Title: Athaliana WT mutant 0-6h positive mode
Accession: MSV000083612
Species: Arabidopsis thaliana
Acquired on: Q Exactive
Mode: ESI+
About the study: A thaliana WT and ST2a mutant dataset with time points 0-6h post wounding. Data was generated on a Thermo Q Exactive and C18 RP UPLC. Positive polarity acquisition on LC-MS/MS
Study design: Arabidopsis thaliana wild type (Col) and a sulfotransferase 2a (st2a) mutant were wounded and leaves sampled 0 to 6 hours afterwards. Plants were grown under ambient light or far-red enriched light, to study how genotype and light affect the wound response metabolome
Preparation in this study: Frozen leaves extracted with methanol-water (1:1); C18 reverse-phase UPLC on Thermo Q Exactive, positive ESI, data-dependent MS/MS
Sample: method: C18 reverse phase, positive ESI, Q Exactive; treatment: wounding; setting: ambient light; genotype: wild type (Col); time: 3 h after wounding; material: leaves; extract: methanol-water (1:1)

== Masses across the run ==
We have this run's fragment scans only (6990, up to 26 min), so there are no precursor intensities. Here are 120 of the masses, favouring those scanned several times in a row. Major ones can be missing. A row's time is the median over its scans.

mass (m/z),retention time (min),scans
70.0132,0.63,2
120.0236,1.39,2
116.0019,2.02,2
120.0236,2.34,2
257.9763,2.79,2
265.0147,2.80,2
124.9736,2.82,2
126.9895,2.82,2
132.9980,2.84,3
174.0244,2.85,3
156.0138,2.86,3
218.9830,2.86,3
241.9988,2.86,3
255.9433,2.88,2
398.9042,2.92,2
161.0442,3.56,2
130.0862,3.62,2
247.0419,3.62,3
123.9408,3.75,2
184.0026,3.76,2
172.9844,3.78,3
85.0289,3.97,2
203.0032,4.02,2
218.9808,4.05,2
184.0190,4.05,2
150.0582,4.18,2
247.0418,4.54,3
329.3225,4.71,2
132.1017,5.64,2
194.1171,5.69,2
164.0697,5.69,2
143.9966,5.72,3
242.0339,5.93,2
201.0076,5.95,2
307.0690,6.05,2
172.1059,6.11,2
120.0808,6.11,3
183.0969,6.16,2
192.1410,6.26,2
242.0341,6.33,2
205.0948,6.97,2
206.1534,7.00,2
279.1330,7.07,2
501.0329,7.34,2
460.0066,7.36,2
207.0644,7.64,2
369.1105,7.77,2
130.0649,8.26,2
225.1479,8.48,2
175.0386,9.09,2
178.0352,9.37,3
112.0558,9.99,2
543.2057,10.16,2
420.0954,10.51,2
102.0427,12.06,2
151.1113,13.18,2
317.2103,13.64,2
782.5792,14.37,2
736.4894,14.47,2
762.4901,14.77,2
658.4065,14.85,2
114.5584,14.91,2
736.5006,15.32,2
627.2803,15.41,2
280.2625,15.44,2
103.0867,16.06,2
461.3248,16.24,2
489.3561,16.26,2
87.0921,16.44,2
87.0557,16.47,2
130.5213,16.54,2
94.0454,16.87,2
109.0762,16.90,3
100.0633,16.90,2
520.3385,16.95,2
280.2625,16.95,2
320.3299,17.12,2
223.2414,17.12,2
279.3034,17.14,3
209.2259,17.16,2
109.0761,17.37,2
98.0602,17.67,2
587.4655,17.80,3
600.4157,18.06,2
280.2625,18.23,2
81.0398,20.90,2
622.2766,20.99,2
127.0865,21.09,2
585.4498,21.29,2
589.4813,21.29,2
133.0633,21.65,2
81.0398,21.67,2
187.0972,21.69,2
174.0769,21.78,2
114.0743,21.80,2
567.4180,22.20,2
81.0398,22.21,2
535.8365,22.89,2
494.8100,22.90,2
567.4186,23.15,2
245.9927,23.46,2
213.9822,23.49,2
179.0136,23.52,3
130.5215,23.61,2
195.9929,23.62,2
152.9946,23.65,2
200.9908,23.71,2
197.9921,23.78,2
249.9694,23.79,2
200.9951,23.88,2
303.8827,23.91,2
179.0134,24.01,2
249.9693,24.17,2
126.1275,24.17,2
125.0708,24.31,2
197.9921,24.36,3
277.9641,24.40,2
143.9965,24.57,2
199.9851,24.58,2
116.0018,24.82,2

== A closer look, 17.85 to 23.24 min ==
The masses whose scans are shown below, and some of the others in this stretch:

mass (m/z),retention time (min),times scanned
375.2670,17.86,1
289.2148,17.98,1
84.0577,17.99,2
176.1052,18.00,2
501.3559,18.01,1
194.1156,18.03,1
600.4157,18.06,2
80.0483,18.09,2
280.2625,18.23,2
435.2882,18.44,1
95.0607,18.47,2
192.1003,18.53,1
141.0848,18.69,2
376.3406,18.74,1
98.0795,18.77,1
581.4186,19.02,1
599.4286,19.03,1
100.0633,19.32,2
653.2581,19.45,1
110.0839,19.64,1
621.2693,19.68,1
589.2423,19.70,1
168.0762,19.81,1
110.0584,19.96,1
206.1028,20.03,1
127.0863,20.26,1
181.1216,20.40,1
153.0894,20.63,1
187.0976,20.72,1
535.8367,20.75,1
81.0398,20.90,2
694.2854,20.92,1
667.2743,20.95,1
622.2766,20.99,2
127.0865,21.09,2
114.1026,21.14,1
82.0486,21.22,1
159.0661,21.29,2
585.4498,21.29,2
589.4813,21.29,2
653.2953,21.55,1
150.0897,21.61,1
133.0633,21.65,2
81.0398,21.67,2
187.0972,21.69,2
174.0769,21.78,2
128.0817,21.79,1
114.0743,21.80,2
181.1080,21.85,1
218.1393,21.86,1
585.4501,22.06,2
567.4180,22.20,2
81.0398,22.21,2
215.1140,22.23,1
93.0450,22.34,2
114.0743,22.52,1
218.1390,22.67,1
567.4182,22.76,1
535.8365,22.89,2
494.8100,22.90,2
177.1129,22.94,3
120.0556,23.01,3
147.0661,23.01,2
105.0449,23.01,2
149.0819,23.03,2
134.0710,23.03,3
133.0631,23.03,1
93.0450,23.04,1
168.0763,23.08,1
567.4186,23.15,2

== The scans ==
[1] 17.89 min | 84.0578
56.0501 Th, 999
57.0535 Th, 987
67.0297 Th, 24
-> Likely formula C3H5N3 ([M+H]+, ion C3H6N3+).

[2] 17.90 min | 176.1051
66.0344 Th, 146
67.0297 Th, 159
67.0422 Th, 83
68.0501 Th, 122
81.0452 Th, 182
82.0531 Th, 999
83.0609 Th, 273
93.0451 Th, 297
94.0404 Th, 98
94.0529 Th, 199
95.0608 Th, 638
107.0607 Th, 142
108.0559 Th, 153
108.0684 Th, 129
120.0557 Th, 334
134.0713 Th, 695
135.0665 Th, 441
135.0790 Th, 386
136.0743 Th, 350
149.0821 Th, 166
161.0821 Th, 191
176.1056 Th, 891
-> Fragments with one fitting formula: 134.0713 C7H8N3+, 120.0557 C6H6N3+, 108.0559 C5H6N3+, 107.0607 C6H7N2+, 83.0609 C4H7N2+, 68.0501 C4H6N+, 66.0344 C4H4N+.

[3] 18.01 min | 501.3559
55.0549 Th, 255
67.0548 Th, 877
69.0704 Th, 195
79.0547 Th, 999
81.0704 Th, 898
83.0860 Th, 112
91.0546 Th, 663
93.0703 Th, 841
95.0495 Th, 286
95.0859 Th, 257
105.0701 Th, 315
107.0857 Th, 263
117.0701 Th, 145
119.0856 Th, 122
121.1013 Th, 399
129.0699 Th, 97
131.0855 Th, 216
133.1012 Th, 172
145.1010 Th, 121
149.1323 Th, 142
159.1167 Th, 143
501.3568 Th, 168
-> Best ion formula, uncertain: C31H49O5+. Estimated probability 0.89.
Peak assignments: 501.3568 precursor; 159.1167 C12H15+; 149.1323 C11H17+; 145.1010 C11H13+; 133.1012 C10H13+; 131.0855 C10H11+; 129.0699 C10H9+; 121.1013 C9H13+; 119.0856 C9H11+; 117.0701 C9H9+; 107.0857 C8H11+; 105.0701 C8H9+; 95.0859 C7H11+; 95.0495 C6H7O+; 93.0703 C7H9+; 91.0546 C7H7+; 83.0860 C6H11+; 81.0704 C6H9+; 79.0547 C6H7+; 69.0704 C5H9+; 67.0548 C5H7+; 55.0549 C4H7+

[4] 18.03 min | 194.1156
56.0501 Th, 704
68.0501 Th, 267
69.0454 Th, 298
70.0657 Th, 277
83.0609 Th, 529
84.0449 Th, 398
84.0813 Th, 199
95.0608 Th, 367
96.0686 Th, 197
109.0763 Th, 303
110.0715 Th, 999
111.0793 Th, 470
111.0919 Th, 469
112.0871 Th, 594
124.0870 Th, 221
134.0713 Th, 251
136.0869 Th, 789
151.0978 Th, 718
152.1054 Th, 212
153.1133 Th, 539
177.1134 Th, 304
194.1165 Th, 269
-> Losses from the precursor: C2H2O to 152.1054. Fragments with one fitting formula: 153.1133 C7H13N4+, 136.0869 C7H10N3+, 134.0713 C7H8N3+, 124.0870 C6H10N3+, 84.0813 C5H10N+, 84.0449 C4H6NO+, 70.0657 C4H8N+, 68.0501 C4H6N+, 56.0501 C3H6N+.

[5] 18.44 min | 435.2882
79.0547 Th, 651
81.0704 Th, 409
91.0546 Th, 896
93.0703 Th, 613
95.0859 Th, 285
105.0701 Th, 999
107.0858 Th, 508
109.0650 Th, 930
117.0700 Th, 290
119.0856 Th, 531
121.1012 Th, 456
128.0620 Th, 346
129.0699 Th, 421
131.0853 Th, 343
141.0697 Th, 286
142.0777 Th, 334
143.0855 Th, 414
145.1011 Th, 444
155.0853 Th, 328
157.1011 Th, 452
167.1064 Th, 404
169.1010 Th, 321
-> Candidate ion formulas, none certain: C29H39O3+ 0.89. Under C29H39O3+: fragments: 169.1010 C13H13+, 167.1064 C10H15O2+, 157.1011 C12H13+, 155.0853 C12H11+, 145.1011 C11H13+, 143.0855 C11H11+, 141.0697 C11H9+, 131.0853 C10H11+, 129.0699 C10H9+, 121.1012 C9H13+, 119.0856 C9H11+, 117.0700 C9H9+, 109.0650 C7H9O+, 107.0858 C8H11+, 105.0701 C8H9+, 95.0859 C7H11+, 93.0703 C7H9+, 91.0546 C7H7+, 81.0704 C6H9+, 79.0547 C6H7+.

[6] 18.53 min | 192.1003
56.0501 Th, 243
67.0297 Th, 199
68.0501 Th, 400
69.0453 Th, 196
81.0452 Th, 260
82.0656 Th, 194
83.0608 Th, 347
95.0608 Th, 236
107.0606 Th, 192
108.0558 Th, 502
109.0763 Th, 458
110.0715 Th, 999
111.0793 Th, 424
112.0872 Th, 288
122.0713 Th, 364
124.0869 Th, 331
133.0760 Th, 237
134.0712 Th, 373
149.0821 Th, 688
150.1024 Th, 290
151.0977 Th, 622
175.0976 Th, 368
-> Fragments with one fitting formula: 150.1024 C8H12N3+, 134.0712 C7H8N3+, 133.0760 C8H9N2+, 124.0869 C6H10N3+, 122.0713 C6H8N3+, 112.0872 C5H10N3+, 83.0608 C4H7N2+, 82.0656 C5H8N+, 69.0453 C3H5N2+, 68.0501 C4H6N+, 56.0501 C3H6N+.

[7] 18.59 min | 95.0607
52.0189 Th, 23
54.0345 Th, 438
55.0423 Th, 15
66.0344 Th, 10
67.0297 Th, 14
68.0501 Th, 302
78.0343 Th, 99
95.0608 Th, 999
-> Losses from the precursor: NH3 to 78.0343, HCN to 68.0501. Fragments with one fitting formula: 78.0343 C5H4N+, 68.0501 C4H6N+, 54.0345 C3H4N+, 52.0189 C3H2N+.

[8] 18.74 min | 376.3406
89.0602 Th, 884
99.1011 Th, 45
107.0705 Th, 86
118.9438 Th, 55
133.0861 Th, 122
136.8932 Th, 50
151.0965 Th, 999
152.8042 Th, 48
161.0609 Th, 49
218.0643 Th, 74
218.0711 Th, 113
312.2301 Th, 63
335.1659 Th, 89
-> Best ion formula, uncertain: C21H46NO4+. Another ion of the same compound would help confirm this. Estimated probability 0.90.
Peak assignments: 151.0965 C6H15O4+; 107.0705 C4H11O3+

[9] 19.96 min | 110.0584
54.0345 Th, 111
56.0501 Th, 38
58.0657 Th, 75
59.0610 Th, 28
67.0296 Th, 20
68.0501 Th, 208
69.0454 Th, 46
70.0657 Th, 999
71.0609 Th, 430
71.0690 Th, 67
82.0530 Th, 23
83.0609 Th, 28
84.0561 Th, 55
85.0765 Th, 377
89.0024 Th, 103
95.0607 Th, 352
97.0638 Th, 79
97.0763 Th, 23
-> Fragments with one fitting formula: 70.0657 C4H8N+, 68.0501 C4H6N+, 58.0657 C3H8N+, 54.0345 C3H4N+.

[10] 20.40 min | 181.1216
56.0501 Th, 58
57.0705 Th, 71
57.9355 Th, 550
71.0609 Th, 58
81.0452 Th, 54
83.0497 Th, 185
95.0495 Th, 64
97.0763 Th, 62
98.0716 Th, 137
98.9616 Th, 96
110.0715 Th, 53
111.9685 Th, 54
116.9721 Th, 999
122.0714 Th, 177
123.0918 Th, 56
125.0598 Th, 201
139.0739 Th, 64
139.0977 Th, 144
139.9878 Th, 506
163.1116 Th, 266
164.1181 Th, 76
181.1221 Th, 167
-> Best ion formula, uncertain: C11H17O2+. Much of the strong signal is not assigned to this ion.

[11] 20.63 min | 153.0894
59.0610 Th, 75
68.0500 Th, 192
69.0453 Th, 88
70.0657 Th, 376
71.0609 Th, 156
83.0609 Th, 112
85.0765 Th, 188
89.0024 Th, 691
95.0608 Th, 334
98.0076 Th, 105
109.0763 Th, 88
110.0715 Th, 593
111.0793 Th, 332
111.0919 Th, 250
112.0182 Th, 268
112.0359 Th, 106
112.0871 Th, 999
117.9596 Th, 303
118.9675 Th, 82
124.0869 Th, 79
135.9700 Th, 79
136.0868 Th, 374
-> Losses from the precursor: C2H2O to 111.0793. Fragments with one fitting formula: 136.0868 C7H10N3+, 124.0869 C6H10N3+, 112.0871 C5H10N3+, 111.0919 C6H11N2+, 110.0715 C5H8N3+, 109.0763 C6H9N2+, 95.0608 C5H7N2+, 85.0765 C4H9N2+, 83.0609 C4H7N2+, 59.0610 C2H7N2+.

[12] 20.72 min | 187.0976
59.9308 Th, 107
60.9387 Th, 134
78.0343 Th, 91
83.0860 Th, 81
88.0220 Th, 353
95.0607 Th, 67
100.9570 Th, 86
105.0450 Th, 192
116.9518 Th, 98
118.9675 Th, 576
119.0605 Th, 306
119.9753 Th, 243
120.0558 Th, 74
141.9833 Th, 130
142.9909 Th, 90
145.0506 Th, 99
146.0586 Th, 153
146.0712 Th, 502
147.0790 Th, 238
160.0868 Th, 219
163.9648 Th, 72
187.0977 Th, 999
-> The ion is C10H11N4+. Estimated probability 0.93.
Peak assignments: 187.0977 precursor; 160.0868 C9H10N3+ (loss of HCN); 147.0790 C8H9N3+•; 146.0712 C8H8N3+ (loss of C2H3N); 146.0586 C7H6N4+•; 145.0506 C7H5N4+ (loss of C3H6); 120.0558 C6H6N3+ (loss of C4H5N); 119.0605 C7H7N2+ (loss of C3H4N2); 105.0450 C6H5N2+ (loss of C4H6N2); 95.0607 C5H7N2+ (loss of C5H4N2); 78.0343 C5H4N+ (loss of C5H7N3)

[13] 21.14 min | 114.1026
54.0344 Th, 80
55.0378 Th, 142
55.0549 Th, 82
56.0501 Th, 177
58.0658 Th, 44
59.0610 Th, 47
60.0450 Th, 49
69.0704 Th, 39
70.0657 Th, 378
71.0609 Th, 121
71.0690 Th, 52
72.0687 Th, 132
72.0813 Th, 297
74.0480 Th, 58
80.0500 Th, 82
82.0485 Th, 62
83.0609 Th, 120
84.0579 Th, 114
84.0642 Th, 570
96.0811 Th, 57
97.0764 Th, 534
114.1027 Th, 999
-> The ion is C5H12N3+. Estimated probability 0.99.
Peak assignments: 114.1027 precursor; 97.0764 C5H9N2+ (loss of NH3); 83.0609 C4H7N2+ (loss of CH5N); 72.0813 C4H10N+ (loss of CH2N2); 71.0609 C3H7N2+ (loss of C2H5N); 70.0657 C4H8N+ (loss of CH4N2); 59.0610 C2H7N2+ (loss of C3H5N); 58.0658 C3H8N+ (loss of C2H4N2); 56.0501 C3H6N+ (loss of C2H6N2); 55.0549 C4H7+ (loss of CH5N3); 54.0344 C3H4N+ (loss of C2H8N2)

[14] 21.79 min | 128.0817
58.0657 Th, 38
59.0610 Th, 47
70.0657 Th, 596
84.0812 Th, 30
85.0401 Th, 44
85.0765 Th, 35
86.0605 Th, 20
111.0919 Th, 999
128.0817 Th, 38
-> Best ion formula, uncertain: C5H10N3O+. Much of the strong signal is not assigned to this ion.

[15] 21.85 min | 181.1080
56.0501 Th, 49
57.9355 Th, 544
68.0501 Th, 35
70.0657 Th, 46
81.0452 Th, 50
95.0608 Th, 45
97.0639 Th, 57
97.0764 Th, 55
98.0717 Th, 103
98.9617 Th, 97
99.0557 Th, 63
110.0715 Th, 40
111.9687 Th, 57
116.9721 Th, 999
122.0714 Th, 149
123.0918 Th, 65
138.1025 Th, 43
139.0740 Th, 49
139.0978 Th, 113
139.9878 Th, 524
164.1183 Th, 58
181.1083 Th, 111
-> Best ion formula, uncertain: C8H13N4O+. Another ion of the same compound would help confirm this. Much of the strong signal is not assigned to this ion.

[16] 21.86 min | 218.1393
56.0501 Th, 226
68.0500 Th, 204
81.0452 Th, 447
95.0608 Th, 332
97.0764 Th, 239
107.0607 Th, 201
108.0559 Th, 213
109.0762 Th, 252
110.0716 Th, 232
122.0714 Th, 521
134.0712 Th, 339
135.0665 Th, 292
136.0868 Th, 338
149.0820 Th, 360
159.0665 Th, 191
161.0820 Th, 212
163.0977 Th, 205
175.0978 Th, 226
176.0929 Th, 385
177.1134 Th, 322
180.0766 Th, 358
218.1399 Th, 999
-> Best ion formula, uncertain: C11H16N5+. A better scan would help confirm this. Estimated probability 0.88.
Peak assignments: 218.1399 precursor; 176.0929 C8H10N5+ (loss of C3H6); 175.0978 C9H11N4+ (loss of C2H5N); 163.0977 C8H11N4+ (loss of C3H5N); 161.0820 C8H9N4+ (loss of C3H7N); 159.0665 C8H7N4+ (loss of C3H9N); 149.0820 C7H9N4+ (loss of C4H7N); 136.0868 C7H10N3+ (loss of C4H6N2); 135.0665 C6H7N4+ (loss of C5H9N); 134.0712 C7H8N3+ (loss of C4H8N2); 122.0714 C6H8N3+ (loss of C5H8N2); 110.0716 C5H8N3+ (loss of C6H8N2); 109.0762 C6H9N2+ (loss of C5H7N3); 108.0559 C5H6N3+ (loss of C6H10N2); 107.0607 C6H7N2+ (loss of C5H9N3); 97.0764 C5H9N2+ (loss of C6H7N3); 95.0608 C5H7N2+ (loss of C6H9N3); 81.0452 C4H5N2+ (loss of C7H11N3); 68.0500 C4H6N+ (loss of C7H10N4); 56.0501 C3H6N+ (loss of C8H10N4)

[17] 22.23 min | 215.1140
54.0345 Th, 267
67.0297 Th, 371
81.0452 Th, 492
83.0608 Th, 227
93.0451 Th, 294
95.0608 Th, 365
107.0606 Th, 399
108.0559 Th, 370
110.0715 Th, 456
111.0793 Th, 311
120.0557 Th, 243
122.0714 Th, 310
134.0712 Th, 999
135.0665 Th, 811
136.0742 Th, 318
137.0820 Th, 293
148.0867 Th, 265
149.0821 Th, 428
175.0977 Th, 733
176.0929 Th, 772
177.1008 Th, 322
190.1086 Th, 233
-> Fragments with one fitting formula: 148.0867 C8H10N3+, 122.0714 C6H8N3+, 110.0715 C5H8N3+, 108.0559 C5H6N3+, 107.0606 C6H7N2+, 95.0608 C5H7N2+, 93.0451 C5H5N2+, 83.0608 C4H7N2+, 81.0452 C4H5N2+, 67.0297 C3H3N2+, 54.0345 C3H4N+.

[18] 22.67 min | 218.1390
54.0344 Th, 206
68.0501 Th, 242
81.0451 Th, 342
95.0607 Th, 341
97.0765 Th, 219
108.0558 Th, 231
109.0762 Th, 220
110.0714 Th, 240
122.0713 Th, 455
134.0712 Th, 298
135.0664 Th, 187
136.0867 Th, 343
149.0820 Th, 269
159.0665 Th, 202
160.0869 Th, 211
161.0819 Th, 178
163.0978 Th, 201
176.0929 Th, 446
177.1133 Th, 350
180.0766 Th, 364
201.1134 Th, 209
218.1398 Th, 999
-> Best ion formula, uncertain: C11H16N5+. Another ion of the same compound would help confirm this. Estimated probability 0.87.
Peak assignments: 218.1398 precursor; 201.1134 C11H13N4+ (loss of NH3); 176.0929 C8H10N5+ (loss of C3H6); 163.0978 C8H11N4+ (loss of C3H5N); 161.0819 C8H9N4+ (loss of C3H7N); 160.0869 C9H10N3+ (loss of C2H6N2); 159.0665 C8H7N4+ (loss of C3H9N); 149.0820 C7H9N4+ (loss of C4H7N); 136.0867 C7H10N3+ (loss of C4H6N2); 135.0664 C6H7N4+ (loss of C5H9N); 134.0712 C7H8N3+ (loss of C4H8N2); 122.0713 C6H8N3+ (loss of C5H8N2); 110.0714 C5H8N3+ (loss of C6H8N2); 109.0762 C6H9N2+ (loss of C5H7N3); 108.0558 C5H6N3+ (loss of C6H10N2); 97.0765 C5H9N2+ (loss of C6H7N3); 95.0607 C5H7N2+ (loss of C6H9N3); 81.0451 C4H5N2+ (loss of C7H11N3); 68.0501 C4H6N+ (loss of C7H10N4); 54.0344 C3H4N+ (loss of C8H12N4)

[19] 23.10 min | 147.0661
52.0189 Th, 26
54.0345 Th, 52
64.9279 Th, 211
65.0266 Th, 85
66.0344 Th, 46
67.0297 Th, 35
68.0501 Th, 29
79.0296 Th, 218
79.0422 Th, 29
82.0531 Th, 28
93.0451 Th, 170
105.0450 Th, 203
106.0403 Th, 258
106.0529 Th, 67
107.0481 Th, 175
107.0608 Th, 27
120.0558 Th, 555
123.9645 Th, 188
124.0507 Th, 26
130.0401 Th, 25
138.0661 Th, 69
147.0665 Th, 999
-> The ion is C7H7N4+. Estimated probability 1.00.
Peak assignments: 147.0665 precursor; 130.0401 C7H4N3+ (loss of NH3); 120.0558 C6H6N3+ (loss of HCN); 107.0608 C6H7N2+ (loss of CN2); 107.0481 C5H5N3+•; 106.0529 C6H6N2+•; 106.0403 C5H4N3+ (loss of C2H3N); 105.0450 C6H5N2+ (loss of CH2N2); 93.0451 C5H5N2+ (loss of C2H2N2); 79.0296 C4H3N2+ (loss of C3H4N2); 67.0297 C3H3N2+ (loss of C4H4N2); 66.0344 C4H4N+ (loss of C3H3N3); 65.0266 C4H3N+•; 54.0345 C3H4N+ (loss of C4H3N3); 52.0189 C3H2N+ (loss of C4H5N3)

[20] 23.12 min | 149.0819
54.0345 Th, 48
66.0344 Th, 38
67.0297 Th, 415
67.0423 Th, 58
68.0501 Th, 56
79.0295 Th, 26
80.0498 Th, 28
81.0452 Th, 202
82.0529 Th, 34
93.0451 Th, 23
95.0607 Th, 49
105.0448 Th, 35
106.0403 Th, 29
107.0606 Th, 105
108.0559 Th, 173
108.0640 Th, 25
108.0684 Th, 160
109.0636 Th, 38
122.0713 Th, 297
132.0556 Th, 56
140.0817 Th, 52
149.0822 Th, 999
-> The ion is C7H9N4+. Estimated probability 1.00.
Peak assignments: 149.0822 precursor; 132.0556 C7H6N3+ (loss of NH3); 122.0713 C6H8N3+ (loss of HCN); 108.0684 C6H8N2+•; 108.0559 C5H6N3+ (loss of C2H3N); 107.0606 C6H7N2+ (loss of CH2N2); 106.0403 C5H4N3+ (loss of C2H5N); 105.0448 C6H5N2+ (loss of CH4N2); 95.0607 C5H7N2+ (loss of C2H2N2); 93.0451 C5H5N2+ (loss of C2H4N2); 81.0452 C4H5N2+ (loss of C3H4N2); 80.0498 C5H6N+ (loss of C2H3N3); 79.0295 C4H3N2+ (loss of C3H6N2); 68.0501 C4H6N+ (loss of C3H3N3); 67.0297 C3H3N2+ (loss of C4H6N2); 66.0344 C4H4N+ (loss of C3H5N3); 54.0345 C3H4N+ (loss of C4H5N3)

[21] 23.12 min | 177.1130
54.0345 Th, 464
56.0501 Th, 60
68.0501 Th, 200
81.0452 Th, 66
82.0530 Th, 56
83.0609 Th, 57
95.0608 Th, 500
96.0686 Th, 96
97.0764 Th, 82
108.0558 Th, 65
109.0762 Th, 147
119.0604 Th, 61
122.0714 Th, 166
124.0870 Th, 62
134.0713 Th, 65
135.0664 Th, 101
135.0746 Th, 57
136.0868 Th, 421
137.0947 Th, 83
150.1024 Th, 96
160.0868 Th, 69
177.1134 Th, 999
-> The ion is C9H13N4+. Estimated probability 1.00.
Peak assignments: 177.1134 precursor; 160.0868 C9H10N3+ (loss of NH3); 150.1024 C8H12N3+ (loss of HCN); 137.0947 C7H11N3+•; 136.0868 C7H10N3+ (loss of C2H3N); 135.0664 C6H7N4+ (loss of C3H6); 134.0713 C7H8N3+ (loss of C2H5N); 124.0870 C6H10N3+ (loss of C3H3N); 122.0714 C6H8N3+ (loss of C3H5N); 119.0604 C7H7N2+ (loss of C2H6N2); 109.0762 C6H9N2+ (loss of C3H4N2); 108.0558 C5H6N3+ (loss of C4H7N); 97.0764 C5H9N2+ (loss of C4H4N2); 95.0608 C5H7N2+ (loss of C4H6N2); 83.0609 C4H7N2+ (loss of C5H6N2); 81.0452 C4H5N2+ (loss of C5H8N2); 68.0501 C4H6N+ (loss of C5H7N3); 56.0501 C3H6N+ (loss of C6H7N3); 54.0345 C3H4N+ (loss of C6H9N3)

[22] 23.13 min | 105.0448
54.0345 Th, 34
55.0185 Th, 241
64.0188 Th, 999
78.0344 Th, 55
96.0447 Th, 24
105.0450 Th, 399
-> The ion is C6H5N2+. Possibly formed in the source. Estimated probability 0.96.
Peak assignments: 105.0450 precursor; 78.0344 C5H4N+ (loss of HCN); 64.0188 C4H2N+ (loss of C2H3N)

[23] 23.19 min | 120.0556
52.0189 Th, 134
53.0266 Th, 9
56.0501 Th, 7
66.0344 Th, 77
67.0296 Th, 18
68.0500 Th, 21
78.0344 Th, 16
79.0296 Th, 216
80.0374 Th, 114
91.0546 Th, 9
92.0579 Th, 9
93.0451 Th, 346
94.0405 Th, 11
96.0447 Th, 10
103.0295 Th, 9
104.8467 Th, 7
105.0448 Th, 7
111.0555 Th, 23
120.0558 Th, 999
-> The ion is C6H6N3+. Estimated probability 1.00.
Peak assignments: 120.0558 precursor; 93.0451 C5H5N2+ (loss of HCN); 80.0374 C4H4N2+•; 79.0296 C4H3N2+ (loss of C2H3N); 78.0344 C5H4N+ (loss of CH2N2); 67.0296 C3H3N2+ (loss of C3H3N); 66.0344 C4H4N+ (loss of C2H2N2); 52.0189 C3H2N+ (loss of C3H4N2)

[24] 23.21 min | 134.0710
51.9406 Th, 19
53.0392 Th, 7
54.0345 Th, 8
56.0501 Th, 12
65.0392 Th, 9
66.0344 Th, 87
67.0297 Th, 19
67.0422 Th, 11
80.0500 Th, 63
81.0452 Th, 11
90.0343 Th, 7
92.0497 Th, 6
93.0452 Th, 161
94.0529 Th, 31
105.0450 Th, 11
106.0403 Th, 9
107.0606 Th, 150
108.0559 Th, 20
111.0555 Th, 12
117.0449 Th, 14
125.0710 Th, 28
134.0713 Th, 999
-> The ion is C7H8N3+. Estimated probability 1.00.
Peak assignments: 134.0713 precursor; 117.0449 C7H5N2+ (loss of NH3); 108.0559 C5H6N3+ (loss of C2H2); 107.0606 C6H7N2+ (loss of HCN); 106.0403 C5H4N3+ (loss of C2H4); 105.0450 C6H5N2+ (loss of CH3N); 94.0529 C5H6N2+•; 93.0452 C5H5N2+ (loss of C2H3N); 92.0497 C6H6N+ (loss of CH2N2); 90.0343 C6H4N+ (loss of CH4N2); 81.0452 C4H5N2+ (loss of C3H3N); 80.0500 C5H6N+ (loss of C2H2N2); 67.0297 C3H3N2+ (loss of C4H5N); 66.0344 C4H4N+ (loss of C3H4N2); 65.0392 C5H5+ (loss of C2H3N3); 56.0501 C3H6N+ (loss of C4H2N2); 54.0345 C3H4N+ (loss of C4H4N2); 53.0392 C4H5+ (loss of C3H3N3)

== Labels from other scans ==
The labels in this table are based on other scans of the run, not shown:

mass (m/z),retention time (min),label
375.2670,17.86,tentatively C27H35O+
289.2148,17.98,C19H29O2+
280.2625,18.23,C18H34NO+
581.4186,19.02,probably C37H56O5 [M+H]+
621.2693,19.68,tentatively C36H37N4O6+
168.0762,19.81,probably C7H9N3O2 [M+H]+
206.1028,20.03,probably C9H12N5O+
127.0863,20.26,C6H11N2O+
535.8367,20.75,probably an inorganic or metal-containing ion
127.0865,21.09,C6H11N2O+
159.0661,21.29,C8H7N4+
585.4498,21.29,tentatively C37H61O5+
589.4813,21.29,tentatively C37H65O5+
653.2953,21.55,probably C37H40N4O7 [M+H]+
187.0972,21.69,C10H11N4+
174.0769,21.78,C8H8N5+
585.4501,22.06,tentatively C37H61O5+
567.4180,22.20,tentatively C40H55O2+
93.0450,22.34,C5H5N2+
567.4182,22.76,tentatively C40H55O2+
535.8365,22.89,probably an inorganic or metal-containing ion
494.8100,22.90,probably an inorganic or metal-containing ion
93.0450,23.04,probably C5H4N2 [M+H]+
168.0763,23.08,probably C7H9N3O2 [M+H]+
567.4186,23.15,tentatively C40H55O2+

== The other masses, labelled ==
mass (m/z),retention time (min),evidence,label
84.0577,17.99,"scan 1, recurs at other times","probably C3H5N3 [M+H]+ (perhaps background, or a peak's tail)"
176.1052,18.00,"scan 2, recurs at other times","unknown (perhaps background, or a peak's tail)"
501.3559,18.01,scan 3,tentatively C31H49O5+
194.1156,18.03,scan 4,unknown
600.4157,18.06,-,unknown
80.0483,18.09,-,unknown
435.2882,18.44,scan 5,unknown
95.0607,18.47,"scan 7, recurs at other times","unknown (perhaps background, or a peak's tail)"
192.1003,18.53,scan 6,unknown
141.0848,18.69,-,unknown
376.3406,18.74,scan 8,tentatively C21H46NO4+
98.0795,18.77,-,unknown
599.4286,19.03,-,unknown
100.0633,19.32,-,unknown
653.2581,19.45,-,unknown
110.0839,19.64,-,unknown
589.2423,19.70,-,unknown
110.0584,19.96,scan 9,unknown
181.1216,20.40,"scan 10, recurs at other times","tentatively C11H17O2+ (the spectrum may be mixed) (perhaps background, or a peak's tail)"
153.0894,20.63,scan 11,unknown
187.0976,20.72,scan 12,C10H11N4+
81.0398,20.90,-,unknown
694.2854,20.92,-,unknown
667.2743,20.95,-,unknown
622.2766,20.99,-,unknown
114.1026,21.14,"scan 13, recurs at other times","C5H12N3+ (perhaps background, or a peak's tail)"
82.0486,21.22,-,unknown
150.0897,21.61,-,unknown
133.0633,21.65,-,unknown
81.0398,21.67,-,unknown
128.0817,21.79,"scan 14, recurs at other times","tentatively C5H10N3O+ (the spectrum may be mixed) (perhaps background, or a peak's tail)"
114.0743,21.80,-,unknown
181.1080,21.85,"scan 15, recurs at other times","tentatively C8H13N4O+ (the spectrum may be mixed) (perhaps background, or a peak's tail)"
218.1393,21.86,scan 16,tentatively C11H16N5+
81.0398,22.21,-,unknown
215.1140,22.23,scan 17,unknown
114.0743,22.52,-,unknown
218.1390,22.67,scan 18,tentatively C11H16N5+
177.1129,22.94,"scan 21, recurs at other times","C9H13N4+ (perhaps background, or a peak's tail)"
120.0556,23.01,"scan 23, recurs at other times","C6H6N3+ (perhaps background, or a peak's tail)"
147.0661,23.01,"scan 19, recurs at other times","C7H7N4+ (perhaps background, or a peak's tail)"
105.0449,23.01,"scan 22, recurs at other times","probably C6H5N2+ (perhaps background, or a peak's tail)"
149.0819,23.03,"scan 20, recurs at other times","C7H9N4+ (perhaps background, or a peak's tail)"
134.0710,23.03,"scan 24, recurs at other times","C7H8N3+ (perhaps background, or a peak's tail)"
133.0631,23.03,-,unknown